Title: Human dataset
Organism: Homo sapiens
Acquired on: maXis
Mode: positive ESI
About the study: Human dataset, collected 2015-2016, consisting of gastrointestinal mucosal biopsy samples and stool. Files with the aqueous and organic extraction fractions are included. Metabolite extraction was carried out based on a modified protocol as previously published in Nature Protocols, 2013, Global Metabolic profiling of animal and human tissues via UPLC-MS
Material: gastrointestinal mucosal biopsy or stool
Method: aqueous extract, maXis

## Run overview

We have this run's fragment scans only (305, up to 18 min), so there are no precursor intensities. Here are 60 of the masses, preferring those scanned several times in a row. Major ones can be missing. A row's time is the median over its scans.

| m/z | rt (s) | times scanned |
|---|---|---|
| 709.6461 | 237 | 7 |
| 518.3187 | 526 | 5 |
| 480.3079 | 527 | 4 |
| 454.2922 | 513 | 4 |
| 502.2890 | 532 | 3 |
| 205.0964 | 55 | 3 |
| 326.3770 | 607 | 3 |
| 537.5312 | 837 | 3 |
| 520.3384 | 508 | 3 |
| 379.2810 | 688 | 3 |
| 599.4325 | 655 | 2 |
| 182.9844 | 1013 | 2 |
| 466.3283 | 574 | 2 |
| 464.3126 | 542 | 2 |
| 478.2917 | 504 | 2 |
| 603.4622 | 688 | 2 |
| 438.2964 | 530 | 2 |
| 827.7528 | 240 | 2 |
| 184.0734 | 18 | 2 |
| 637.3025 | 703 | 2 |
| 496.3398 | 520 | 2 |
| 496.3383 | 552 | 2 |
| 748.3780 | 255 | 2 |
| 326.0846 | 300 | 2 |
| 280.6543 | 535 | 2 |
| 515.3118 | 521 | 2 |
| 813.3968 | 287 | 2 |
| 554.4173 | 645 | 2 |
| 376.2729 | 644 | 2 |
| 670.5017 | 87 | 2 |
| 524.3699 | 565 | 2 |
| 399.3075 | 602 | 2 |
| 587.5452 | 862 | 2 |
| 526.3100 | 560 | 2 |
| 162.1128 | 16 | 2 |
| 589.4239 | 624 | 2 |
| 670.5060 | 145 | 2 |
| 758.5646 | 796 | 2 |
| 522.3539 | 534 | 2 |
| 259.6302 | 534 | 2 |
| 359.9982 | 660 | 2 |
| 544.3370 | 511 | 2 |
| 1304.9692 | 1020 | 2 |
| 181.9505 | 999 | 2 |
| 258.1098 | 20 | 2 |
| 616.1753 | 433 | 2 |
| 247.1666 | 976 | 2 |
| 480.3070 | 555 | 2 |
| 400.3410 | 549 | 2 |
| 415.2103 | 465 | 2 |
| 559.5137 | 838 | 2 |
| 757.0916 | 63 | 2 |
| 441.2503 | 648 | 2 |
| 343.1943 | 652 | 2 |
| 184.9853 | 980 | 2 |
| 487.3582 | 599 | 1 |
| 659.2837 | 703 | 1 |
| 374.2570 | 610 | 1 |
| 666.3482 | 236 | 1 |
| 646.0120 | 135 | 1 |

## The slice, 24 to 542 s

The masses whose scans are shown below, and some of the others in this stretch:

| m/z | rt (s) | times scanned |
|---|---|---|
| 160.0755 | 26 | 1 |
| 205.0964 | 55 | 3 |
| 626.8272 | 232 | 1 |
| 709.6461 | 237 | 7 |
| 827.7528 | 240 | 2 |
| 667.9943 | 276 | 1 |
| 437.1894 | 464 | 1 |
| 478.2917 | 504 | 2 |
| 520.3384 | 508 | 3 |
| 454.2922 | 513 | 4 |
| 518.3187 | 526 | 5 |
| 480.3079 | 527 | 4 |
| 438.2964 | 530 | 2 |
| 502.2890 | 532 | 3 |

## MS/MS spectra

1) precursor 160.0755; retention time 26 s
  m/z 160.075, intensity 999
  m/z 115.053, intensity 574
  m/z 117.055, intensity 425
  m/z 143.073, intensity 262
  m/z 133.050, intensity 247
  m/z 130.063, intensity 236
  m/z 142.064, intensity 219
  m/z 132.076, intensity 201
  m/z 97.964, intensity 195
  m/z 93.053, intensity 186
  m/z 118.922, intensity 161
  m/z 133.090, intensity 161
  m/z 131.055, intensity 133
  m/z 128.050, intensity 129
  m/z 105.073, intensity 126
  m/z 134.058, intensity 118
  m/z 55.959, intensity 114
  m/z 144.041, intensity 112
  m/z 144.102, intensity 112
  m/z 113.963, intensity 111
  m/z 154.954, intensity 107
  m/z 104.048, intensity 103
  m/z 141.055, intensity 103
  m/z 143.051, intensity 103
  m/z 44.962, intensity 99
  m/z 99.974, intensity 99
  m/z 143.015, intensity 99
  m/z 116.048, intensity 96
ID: Ion C10H10NO+, likely [M+H]+ of C10H9NO; structure open.

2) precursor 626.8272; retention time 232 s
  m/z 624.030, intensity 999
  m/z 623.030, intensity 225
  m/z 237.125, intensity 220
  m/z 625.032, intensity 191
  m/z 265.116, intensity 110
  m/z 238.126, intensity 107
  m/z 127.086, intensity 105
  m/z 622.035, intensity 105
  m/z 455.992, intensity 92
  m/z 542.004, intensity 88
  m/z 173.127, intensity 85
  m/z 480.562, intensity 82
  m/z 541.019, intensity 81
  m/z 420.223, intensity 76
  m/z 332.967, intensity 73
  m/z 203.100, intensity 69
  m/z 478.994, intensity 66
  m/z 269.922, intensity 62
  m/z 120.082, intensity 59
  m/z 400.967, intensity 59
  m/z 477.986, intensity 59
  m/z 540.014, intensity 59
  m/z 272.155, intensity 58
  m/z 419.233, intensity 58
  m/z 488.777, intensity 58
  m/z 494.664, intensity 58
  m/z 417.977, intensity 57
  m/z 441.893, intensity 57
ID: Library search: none. No confident formula. By mass alone: 120.082 C8H10N+.

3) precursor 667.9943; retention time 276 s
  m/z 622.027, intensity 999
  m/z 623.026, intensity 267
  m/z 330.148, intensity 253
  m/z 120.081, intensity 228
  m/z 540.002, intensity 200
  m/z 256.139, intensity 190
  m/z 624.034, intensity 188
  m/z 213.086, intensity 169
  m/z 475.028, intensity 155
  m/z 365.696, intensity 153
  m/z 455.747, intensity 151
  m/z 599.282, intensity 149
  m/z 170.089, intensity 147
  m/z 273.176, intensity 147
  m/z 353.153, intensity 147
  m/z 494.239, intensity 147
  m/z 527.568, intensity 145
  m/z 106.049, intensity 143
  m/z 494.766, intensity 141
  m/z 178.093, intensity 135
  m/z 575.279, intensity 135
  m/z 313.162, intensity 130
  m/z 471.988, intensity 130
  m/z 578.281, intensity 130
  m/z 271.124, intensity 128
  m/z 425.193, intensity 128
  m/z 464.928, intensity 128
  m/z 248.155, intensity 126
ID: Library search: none. No confident formula. By mass alone: 120.081 C8H10N+, 106.049 C3H8NO3+. Possible markers: 120.081 (phenylalanine immonium).

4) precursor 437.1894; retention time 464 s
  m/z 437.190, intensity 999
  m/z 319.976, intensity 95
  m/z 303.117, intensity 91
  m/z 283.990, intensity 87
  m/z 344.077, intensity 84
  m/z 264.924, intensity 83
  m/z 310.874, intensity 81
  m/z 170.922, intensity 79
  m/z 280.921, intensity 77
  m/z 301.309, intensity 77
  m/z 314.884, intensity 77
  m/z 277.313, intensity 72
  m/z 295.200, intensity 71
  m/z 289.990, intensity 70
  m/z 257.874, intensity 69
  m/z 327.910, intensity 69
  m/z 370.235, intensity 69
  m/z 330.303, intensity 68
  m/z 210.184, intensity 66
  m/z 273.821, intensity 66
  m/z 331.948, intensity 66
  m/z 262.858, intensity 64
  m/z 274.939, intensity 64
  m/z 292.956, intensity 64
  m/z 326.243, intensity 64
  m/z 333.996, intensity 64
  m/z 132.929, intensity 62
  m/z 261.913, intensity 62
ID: Best ion formula, uncertain: C24H30NaO6+. This scan alone may not settle the call.

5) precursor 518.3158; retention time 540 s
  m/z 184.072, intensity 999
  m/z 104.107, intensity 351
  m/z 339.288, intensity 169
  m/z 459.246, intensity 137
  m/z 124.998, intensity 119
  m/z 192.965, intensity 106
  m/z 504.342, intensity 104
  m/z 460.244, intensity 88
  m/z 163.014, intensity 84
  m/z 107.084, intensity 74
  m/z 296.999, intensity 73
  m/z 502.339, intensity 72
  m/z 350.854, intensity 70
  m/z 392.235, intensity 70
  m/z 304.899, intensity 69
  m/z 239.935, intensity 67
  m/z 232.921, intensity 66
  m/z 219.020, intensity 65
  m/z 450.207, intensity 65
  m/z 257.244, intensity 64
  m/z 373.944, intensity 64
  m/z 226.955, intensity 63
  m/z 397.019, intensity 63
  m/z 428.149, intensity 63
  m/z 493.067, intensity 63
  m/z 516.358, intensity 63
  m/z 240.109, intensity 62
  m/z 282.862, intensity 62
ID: Best ion formula, uncertain: C24H50NNaO7P+. This scan alone may not settle the call.
Peaks:
- 460.244: C20H40NNaO7P+ (loss of C4H10)
- 459.246: C21H41NaO7P+ (loss of C3H9N)
- 107.084: C8H11+
- 104.107: C5H14NO+

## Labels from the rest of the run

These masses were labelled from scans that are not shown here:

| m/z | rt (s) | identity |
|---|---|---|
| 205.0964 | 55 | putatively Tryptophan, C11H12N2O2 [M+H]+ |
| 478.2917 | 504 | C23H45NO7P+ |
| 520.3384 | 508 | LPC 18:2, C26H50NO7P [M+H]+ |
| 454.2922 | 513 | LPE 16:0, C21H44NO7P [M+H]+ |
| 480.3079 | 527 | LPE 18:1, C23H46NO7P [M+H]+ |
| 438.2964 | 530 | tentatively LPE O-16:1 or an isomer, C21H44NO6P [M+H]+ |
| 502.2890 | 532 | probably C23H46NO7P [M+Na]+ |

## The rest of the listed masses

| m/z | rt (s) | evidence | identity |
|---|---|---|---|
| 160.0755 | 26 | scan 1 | probably C10H9NO [M+H]+ |
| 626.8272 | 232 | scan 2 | unlabelled |
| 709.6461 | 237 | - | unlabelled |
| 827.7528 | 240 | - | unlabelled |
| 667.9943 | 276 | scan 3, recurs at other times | unlabelled (perhaps background, or a peak's tail) |
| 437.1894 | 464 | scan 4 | tentatively C24H30NaO6+ |
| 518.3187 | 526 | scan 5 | tentatively C24H50NNaO7P+ |